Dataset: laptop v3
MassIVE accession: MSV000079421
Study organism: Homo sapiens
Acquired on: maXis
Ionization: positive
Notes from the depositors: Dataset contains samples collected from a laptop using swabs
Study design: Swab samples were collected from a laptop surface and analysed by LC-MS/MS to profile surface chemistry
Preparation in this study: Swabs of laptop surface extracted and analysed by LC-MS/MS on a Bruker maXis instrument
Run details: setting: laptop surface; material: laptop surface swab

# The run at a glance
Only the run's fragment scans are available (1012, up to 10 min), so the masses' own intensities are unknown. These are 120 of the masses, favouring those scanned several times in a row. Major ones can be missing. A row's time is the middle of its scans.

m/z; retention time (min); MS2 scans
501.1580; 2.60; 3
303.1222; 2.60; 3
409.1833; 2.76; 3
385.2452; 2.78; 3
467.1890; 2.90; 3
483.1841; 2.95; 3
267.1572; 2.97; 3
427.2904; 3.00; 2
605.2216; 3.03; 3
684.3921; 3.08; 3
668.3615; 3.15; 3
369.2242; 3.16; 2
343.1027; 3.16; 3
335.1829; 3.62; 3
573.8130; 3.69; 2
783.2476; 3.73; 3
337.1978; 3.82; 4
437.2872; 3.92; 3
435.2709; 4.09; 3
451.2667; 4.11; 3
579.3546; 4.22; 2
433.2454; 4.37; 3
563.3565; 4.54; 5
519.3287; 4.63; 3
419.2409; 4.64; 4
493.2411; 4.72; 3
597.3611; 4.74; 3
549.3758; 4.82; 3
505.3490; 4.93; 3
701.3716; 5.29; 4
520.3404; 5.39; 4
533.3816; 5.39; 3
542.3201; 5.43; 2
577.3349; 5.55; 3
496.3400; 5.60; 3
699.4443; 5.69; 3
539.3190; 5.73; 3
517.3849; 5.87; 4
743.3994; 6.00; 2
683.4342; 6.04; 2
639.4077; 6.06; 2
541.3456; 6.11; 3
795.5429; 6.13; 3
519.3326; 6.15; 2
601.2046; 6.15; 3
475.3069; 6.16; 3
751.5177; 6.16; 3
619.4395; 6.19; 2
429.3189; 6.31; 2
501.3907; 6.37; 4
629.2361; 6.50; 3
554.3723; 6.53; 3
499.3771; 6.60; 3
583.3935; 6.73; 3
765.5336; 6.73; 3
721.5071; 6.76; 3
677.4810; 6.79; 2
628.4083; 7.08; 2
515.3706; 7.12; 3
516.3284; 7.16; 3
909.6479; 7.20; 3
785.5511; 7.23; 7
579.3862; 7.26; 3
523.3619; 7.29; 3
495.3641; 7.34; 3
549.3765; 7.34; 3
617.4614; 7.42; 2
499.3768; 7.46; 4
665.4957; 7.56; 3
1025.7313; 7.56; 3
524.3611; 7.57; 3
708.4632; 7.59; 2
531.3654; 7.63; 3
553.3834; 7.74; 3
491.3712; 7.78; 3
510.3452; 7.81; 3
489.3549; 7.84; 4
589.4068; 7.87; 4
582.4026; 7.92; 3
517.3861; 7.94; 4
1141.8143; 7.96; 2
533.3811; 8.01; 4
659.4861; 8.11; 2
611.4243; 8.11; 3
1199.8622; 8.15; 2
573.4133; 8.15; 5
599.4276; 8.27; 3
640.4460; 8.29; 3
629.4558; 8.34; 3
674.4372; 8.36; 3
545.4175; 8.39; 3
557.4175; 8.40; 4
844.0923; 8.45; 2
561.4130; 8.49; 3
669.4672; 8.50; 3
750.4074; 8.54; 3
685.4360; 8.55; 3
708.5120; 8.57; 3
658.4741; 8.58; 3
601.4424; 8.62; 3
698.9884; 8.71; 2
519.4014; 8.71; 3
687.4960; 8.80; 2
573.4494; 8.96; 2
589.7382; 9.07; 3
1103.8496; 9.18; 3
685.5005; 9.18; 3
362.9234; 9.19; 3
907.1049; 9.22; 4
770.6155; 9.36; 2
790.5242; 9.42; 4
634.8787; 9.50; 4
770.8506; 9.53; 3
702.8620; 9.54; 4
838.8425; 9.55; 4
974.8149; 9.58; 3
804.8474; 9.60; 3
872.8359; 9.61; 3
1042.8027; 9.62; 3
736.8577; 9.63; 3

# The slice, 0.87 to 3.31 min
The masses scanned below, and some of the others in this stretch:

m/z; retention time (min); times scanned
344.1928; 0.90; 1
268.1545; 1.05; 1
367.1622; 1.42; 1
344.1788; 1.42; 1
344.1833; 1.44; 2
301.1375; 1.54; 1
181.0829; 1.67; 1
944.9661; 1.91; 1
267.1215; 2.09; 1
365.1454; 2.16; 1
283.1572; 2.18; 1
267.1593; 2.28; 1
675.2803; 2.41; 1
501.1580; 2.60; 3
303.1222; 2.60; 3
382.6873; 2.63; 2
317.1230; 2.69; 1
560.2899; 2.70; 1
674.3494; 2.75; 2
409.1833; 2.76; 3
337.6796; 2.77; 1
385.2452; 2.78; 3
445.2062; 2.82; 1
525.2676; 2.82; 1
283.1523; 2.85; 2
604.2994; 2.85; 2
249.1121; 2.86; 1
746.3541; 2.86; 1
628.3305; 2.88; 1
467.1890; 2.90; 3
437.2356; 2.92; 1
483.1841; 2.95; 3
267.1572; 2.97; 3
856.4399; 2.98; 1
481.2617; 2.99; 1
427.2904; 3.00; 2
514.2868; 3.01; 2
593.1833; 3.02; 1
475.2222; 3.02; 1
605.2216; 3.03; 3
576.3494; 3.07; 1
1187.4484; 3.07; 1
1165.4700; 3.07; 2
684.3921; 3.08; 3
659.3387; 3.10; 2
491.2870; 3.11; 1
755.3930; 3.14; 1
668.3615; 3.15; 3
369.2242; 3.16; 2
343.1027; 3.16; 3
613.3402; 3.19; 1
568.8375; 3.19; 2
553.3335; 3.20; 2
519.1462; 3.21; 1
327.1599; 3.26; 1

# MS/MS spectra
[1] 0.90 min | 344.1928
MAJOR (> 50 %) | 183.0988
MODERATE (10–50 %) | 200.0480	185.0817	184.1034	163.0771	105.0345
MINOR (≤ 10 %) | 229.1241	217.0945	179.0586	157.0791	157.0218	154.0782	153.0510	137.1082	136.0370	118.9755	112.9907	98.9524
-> Fragments with one fitting formula: 137.1082 C8H13N2+. Formula: undetermined. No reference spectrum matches.

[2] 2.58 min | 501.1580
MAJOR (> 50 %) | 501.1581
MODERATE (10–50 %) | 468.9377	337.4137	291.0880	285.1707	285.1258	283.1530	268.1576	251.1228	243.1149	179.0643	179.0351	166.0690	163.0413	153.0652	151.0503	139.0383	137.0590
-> Tentative composition C20H30NaO13+. This scan alone may not settle the call.

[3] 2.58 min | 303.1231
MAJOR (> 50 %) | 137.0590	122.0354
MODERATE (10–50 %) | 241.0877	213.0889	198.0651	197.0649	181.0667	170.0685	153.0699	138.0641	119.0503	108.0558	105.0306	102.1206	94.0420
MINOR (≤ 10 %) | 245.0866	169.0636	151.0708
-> Likely formula C17H18O5 ([M+H]+, ion C17H19O5+).
Candidates for C17H18O5 [M+H]+, with the chance of each: COc1ccc(CCC(=O)c2c(O)cc(C)cc2O)cc1O: 8%; Griffithane D, COC1=CC(=O)C(CCCc2ccc(O)c(OC)c2)=CC1=O: 6%; something else: 86%
Peak assignments: m/z 94.0420 C6H6O+•; m/z 122.0354 C7H6O2+•; m/z 137.0590 C8H9O2+; m/z 153.0699 C12H9+

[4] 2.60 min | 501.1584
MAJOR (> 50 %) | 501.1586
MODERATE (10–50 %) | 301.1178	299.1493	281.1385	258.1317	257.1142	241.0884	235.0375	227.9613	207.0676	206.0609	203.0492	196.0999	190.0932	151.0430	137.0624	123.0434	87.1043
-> Tentative composition C20H30NaO13+. This scan alone may not settle the call.

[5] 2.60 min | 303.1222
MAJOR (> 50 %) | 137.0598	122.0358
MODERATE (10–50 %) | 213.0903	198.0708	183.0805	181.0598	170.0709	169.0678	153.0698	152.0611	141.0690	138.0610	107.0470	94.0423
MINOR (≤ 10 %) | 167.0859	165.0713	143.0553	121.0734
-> Likely formula C17H18O5 ([M+H]+, ion C17H19O5+).
Peak assignments: m/z 94.0423 C6H6O+•; m/z 122.0358 C7H6O2+•; m/z 137.0598 C8H9O2+; m/z 141.0690 C11H9+; m/z 152.0611 C12H8+•; m/z 153.0698 C12H9+; m/z 167.0859 C13H11+; m/z 183.0805 C13H11O+; m/z 213.0903 C14H13O2+

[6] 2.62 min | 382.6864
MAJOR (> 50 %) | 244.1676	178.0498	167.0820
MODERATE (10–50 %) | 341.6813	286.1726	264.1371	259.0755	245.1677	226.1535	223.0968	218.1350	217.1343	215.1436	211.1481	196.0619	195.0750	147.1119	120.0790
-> Fragments with one fitting formula: 147.1119 C6H15N2O2+. Formula: undetermined. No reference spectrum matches.

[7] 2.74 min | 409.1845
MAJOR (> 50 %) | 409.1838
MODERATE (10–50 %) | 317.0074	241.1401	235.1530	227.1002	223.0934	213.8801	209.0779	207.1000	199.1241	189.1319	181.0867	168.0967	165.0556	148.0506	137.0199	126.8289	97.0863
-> Tentative composition C19H30NaO8+. Another ion of the same compound would help confirm this.

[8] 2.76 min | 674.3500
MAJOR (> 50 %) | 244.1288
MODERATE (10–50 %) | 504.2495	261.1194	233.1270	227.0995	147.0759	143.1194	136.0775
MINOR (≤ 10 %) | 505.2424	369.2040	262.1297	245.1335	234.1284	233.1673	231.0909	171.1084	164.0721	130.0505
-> Tentative composition C32H48N7O9+.
Candidates for C32H47N7O9 [M+H]+, with the chance of each: CC(N)C(=O)NC(C(=O)N1CCCC1C(=O)NC(Cc1ccc(O)cc1)C(=O)N1CCCC1C(=O)NC(CCC(N)=O)C(=O)O)C(C)C: 20%; something else: 80%
Peak assignments: m/z 130.0505 C5H8NO3+; m/z 147.0759 C5H11N2O3+; m/z 227.0995 C5H15N4O6+; m/z 231.0909 C16H11N2+; m/z 261.1194 C9H17N4O5+; m/z 504.2495 C29H34N3O5+

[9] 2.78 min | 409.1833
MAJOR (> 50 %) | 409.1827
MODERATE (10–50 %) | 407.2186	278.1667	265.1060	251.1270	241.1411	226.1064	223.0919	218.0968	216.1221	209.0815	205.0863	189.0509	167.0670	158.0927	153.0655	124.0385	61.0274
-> Tentative composition C19H30NaO8+. Another ion of the same compound would help confirm this.

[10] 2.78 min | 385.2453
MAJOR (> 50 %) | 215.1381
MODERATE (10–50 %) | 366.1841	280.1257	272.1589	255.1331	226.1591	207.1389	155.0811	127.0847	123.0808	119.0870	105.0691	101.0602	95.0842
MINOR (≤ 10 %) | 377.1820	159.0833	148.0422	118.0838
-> Tentative composition C18H33N4O5+. This scan alone may not settle the call.
Peak assignments: m/z 101.0602 C5H9O2+; m/z 105.0691 C8H9+; m/z 123.0808 C8H11O+; m/z 155.0811 C7H11N2O2+; m/z 207.1389 C13H19O2+; m/z 215.1381 C10H19N2O3+; m/z 226.1591 C16H20N+; m/z 255.1331 C12H19N2O4+; m/z 272.1589 C12H22N3O4+

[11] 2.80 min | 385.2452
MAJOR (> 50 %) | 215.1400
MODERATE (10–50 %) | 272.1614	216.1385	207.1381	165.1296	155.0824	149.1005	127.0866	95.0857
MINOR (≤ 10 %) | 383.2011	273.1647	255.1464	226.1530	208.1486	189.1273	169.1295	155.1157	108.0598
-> Tentative composition C18H33N4O5+.
Peak assignments: m/z 95.0857 C7H11+; m/z 127.0866 C6H11N2O+; m/z 155.0824 C7H11N2O2+; m/z 189.1273 C13H17O+; m/z 207.1381 C13H19O2+; m/z 215.1400 C10H19N2O3+; m/z 272.1614 C12H22N3O4+

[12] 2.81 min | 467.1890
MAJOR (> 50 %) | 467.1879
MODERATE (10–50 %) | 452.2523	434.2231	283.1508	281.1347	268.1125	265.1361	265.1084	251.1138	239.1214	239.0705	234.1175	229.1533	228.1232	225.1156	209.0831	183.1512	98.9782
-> The ion is C21H32NaO10+. Another ion of the same compound would help confirm this. Much of the strong signal is not assigned to this ion.

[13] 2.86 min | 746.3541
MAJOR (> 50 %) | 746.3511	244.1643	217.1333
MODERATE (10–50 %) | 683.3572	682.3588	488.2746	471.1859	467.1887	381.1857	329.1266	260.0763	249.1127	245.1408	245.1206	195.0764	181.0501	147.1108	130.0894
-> Tentative composition C35H52N7O9S+. This spectrum alone may not be enough to confirm it.
Candidates for C35H51N7O9S [M+H]+, with the chance of each: CS(=O)CCC(NC(=O)C1CCC(=O)N1)C(=O)N1CCCC1C(=O)NC(Cc1ccccc1)C(=O)N1CCCC1C(=O)NC(CCCCN)C(=O)O (in silico): 12%; something else: 88%
Peak assignments: m/z 195.0764 C9H11N2O3+; m/z 217.1333 C13H17N2O+; m/z 746.3511 C35H52N7O9S+ (precursor)

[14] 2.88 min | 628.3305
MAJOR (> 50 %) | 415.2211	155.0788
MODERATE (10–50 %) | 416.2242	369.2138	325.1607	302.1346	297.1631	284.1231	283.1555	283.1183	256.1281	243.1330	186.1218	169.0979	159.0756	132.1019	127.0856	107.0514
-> Fragments with one fitting formula: 159.0756 C6H11N2O3+. Formula: undetermined. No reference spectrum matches.

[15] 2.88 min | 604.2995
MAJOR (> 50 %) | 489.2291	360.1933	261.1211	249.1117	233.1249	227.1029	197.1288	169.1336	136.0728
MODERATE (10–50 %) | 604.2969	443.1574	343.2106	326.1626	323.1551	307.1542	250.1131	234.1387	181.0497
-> Tentative composition C29H42N5O9+.
Candidates for C29H41N5O9 [M+H]+, with the chance of each: beta-casochemotide-1, CC(C)C(NC(=O)C1CCCN1C(=O)C(N)Cc1ccc(O)cc1)C(=O)NC(CCC(=O)O)C(=O)N1CCCC1C(=O)O: 24%; something else: 76%
Peak assignments: m/z 169.1336 C9H17N2O+; m/z 197.1288 C10H17N2O2+; m/z 227.1029 C10H15N2O4+; m/z 233.1249 C8H17N4O4+; m/z 234.1387 C18H18+•; m/z 250.1131 C7H16N5O5+; m/z 604.2969 C29H42N5O9+ (precursor)

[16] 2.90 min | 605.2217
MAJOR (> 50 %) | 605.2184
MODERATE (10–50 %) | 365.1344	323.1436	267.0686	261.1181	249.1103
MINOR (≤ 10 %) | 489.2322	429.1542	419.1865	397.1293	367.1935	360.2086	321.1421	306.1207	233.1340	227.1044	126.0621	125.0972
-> [M+Na]+ of C28H38O13; a weak lead is Lyoniresinol 9'-glucoside, COc1cc(C2c3c(cc(OC)c(O)c3OC)CC(CO)C2COC2OC(CO)C(O)C(O)C2O)cc(OC)c1O or something close to it. This scan alone may not settle the call.
Peak assignments: m/z 227.1044 C13H16NaO2+; m/z 249.1103 C12H18NaO4+; m/z 267.0686 C7H16NaO9+; m/z 306.1207 C18H19NaO3+•; m/z 323.1436 C24H19O+; m/z 360.2086 C25H28O2+•; m/z 365.1344 C20H22NaO5+; m/z 397.1293 C13H26NaO12+; m/z 605.2184 C28H38NaO13+ (precursor)

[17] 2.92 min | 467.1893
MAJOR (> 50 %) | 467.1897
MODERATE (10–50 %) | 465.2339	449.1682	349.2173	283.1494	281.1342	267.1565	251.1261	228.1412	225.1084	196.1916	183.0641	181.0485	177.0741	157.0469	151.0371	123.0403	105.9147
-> Tentative composition C21H32NaO10+. Another ion of the same compound would help confirm this.

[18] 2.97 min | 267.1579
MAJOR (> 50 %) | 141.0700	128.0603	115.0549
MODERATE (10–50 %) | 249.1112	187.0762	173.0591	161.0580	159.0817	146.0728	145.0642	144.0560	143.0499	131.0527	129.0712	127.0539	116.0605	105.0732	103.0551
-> Tentative composition C15H23O4+. This scan alone may not settle the call. Much of the strong signal is not assigned to this ion.

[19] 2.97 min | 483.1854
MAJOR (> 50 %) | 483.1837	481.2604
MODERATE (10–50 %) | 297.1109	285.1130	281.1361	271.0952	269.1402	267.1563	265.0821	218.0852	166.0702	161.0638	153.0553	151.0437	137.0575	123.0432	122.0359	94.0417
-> Fragments with one fitting formula: 153.0553 C8H9O3+. Formula: undetermined. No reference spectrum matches.

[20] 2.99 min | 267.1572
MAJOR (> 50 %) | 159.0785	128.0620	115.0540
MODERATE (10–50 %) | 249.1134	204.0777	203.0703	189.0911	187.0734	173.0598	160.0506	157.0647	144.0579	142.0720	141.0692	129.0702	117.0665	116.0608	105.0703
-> Likely formula C13H24O4 ([M+Na]+, ion C13H24NaO4+).

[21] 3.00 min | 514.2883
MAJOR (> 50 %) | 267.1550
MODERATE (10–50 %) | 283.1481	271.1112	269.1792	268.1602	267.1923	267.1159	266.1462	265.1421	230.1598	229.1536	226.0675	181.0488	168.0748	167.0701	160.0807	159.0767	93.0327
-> Formula: undetermined. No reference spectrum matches.

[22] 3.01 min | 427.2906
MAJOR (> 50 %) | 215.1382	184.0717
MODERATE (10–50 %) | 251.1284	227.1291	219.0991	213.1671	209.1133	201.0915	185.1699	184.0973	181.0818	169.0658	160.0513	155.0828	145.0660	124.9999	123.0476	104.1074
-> Fragments with one fitting formula: 104.1074 C5H14NO+. Possible markers: 104.1074 (choline). Formula: undetermined. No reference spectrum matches.

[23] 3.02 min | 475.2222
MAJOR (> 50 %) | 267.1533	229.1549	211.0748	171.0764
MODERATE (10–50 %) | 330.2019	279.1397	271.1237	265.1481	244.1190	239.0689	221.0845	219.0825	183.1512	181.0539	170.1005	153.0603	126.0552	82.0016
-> Fragments with one fitting formula: 126.0552 C6H8NO2+. Formula: undetermined. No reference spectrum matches.

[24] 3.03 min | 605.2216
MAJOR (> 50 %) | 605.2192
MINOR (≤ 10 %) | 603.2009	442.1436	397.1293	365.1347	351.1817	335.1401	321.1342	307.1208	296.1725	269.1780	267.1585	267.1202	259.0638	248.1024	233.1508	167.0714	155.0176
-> Tentative composition C28H38NaO13+. This scan alone may not settle the call.
Candidates for C28H38O13 [M+Na]+, with the chance of each: Lyoniresinol 9'-glucoside, COc1cc(C2c3c(cc(OC)c(O)c3OC)CC(CO)C2COC2OC(CO)C(O)C(O)C2O)cc(OC)c1O: 23%; something else: 77%
Peak assignments: m/z 233.1508 C13H22NaO2+; m/z 248.1024 C12H17NaO4+•; m/z 267.1202 C12H20NaO5+; m/z 267.1585 C15H23O4+; m/z 321.1342 C17H21O6+; m/z 351.1817 C19H27O6+; m/z 365.1347 C20H22NaO5+; m/z 397.1293 C13H26NaO12+; m/z 442.1436 C18H27NaO11+•; m/z 605.2192 C28H38NaO13+ (precursor)

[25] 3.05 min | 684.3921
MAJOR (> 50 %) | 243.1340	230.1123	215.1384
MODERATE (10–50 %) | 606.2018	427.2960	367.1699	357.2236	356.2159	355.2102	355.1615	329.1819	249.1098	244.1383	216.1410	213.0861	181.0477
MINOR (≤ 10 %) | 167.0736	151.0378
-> Likely formula C31H53N7O10 ([M+H]+, ion C31H54N7O10+). Likely class: Carboxylic acids and derivatives. This scan alone may not settle the call.
Peak assignments: m/z 213.0861 C9H13N2O4+; m/z 215.1384 C10H19N2O3+; m/z 249.1098 C10H13N6O2+; m/z 427.2960 C26H39N2O3+

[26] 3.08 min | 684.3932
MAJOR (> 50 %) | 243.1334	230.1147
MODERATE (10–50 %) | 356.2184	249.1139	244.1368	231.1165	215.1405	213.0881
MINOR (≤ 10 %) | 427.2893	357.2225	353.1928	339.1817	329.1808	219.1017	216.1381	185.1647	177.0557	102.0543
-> Likely formula C31H53N7O10 ([M+H]+, ion C31H54N7O10+). Likely class: Carboxylic acids and derivatives.
Peak assignments: m/z 102.0543 C4H8NO2+; m/z 177.0557 C10H9O3+; m/z 185.1647 C10H21N2O+; m/z 215.1405 C13H17N3+•; m/z 216.1381 C14H18NO+; m/z 219.1017 C13H15O3+; m/z 243.1334 C11H19N2O4+; m/z 249.1139 C15H13N4+

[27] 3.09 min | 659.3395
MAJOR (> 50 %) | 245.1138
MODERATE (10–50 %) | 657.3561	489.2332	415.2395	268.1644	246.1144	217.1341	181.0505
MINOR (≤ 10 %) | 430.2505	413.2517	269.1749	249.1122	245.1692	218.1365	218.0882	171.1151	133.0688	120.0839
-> Tentative composition C32H47N6O9+.
Candidates for C32H46N6O9 [M+H]+, with the chance of each: CC(NC(=O)C(N)C(C)C)C(=O)N1CCCC1C(=O)NC(Cc1ccccc1)C(=O)N1CCCC1C(=O)NC(CCC(=O)O)C(=O)O: 29%; something else: 71%
Peak assignments: m/z 217.1341 C13H17N2O+; m/z 218.0882 C6H12N5O4+; m/z 268.1644 C13H22N3O3+

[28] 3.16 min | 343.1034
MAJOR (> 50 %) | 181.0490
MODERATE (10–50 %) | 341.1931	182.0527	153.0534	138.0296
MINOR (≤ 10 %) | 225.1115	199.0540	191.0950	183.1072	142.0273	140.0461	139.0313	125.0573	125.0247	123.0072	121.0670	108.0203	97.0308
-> Tentative composition C15H19O9+.
Peak assignments: m/z 181.0490 C9H9O4+; m/z 225.1115 C12H17O4+

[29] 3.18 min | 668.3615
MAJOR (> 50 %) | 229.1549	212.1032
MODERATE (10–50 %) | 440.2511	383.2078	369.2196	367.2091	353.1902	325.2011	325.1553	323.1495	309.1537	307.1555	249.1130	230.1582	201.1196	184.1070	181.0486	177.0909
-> Likely formula C30H49N7O10 ([M+H]+, ion C30H50N7O10+). Likely class: Peptidomimetics. This scan alone may not settle the call.
Peak assignments: m/z 177.0909 C11H13O2+; m/z 181.0486 C9H9O4+; m/z 184.1070 C8H14N3O2+; m/z 212.1032 C9H14N3O3+; m/z 229.1549 C11H21N2O3+; m/z 325.1553 C19H21N2O3+

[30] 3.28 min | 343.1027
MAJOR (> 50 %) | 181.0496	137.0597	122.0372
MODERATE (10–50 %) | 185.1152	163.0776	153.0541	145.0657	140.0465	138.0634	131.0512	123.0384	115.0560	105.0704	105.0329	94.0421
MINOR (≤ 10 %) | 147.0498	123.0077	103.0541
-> The ion is C15H19O9+. This scan alone may not settle the call.
Peak assignments: m/z 94.0421 C6H6O+•; m/z 103.0541 C8H7+; m/z 105.0329 C7H5O+; m/z 105.0704 C8H9+; m/z 122.0372 C7H6O2+•; m/z 137.0597 C8H9O2+; m/z 140.0465 C7H8O3+•; m/z 145.0657 C10H9O+; m/z 153.0541 C8H9O3+; m/z 181.0496 C9H9O4+

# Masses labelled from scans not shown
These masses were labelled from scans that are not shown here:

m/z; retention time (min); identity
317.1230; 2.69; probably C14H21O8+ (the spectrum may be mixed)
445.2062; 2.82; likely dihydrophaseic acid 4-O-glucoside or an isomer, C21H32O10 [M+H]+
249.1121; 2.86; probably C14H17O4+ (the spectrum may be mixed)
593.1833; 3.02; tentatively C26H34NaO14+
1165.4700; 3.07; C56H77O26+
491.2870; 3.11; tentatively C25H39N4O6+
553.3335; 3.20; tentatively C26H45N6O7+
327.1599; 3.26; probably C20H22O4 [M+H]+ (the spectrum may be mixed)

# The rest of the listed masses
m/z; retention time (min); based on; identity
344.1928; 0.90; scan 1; unknown
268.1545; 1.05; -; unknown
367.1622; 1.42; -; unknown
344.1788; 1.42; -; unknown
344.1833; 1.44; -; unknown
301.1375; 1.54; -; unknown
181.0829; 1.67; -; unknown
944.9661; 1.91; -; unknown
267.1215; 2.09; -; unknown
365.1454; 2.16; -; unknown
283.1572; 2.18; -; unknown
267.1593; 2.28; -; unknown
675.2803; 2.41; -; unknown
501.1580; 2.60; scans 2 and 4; tentatively C20H30NaO13+
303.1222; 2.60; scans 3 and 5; probably C17H18O5 [M+H]+
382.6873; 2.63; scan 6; unknown
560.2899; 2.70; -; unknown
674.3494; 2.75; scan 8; tentatively C32H48N7O9+
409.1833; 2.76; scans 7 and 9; tentatively C19H30NaO8+
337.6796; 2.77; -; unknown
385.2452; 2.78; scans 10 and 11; tentatively C18H33N4O5+
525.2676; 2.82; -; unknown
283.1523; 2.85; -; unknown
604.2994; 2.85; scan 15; tentatively C29H42N5O9+
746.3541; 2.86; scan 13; tentatively C35H52N7O9S+
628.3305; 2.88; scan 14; unknown
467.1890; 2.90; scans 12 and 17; probably C21H32NaO10+ (the spectrum may be mixed)
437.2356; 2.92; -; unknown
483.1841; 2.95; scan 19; unknown
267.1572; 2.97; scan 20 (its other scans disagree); probably C13H24O4 [M+Na]+
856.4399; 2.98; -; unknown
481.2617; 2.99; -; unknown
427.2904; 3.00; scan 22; unknown
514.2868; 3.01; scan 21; unknown
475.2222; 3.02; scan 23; unknown
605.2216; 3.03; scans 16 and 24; tentatively Lyoniresinol 9'-glucoside or an isomer, C28H38O13 [M+Na]+
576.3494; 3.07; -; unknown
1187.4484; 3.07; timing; probably [2M+Na]+ of the molecule that gives 605.2216 (tentatively Lyoniresinol 9'-glucoside or an isomer)
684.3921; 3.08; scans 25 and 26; probably C31H53N7O10 [M+H]+
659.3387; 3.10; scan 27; tentatively C32H47N6O9+
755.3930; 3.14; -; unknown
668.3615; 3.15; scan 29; probably C30H49N7O10 [M+H]+
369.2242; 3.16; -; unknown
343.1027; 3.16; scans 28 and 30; tentatively C15H19O9+
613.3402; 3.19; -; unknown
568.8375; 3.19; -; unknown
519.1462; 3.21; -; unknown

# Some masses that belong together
- At 3.03 min, 2 masses probably come from one molecule, tentatively Lyoniresinol 9'-glucoside or an isomer (C28H38O13): 605.2216 [M+Na]+ and 1187.4484 [2M+Na]+.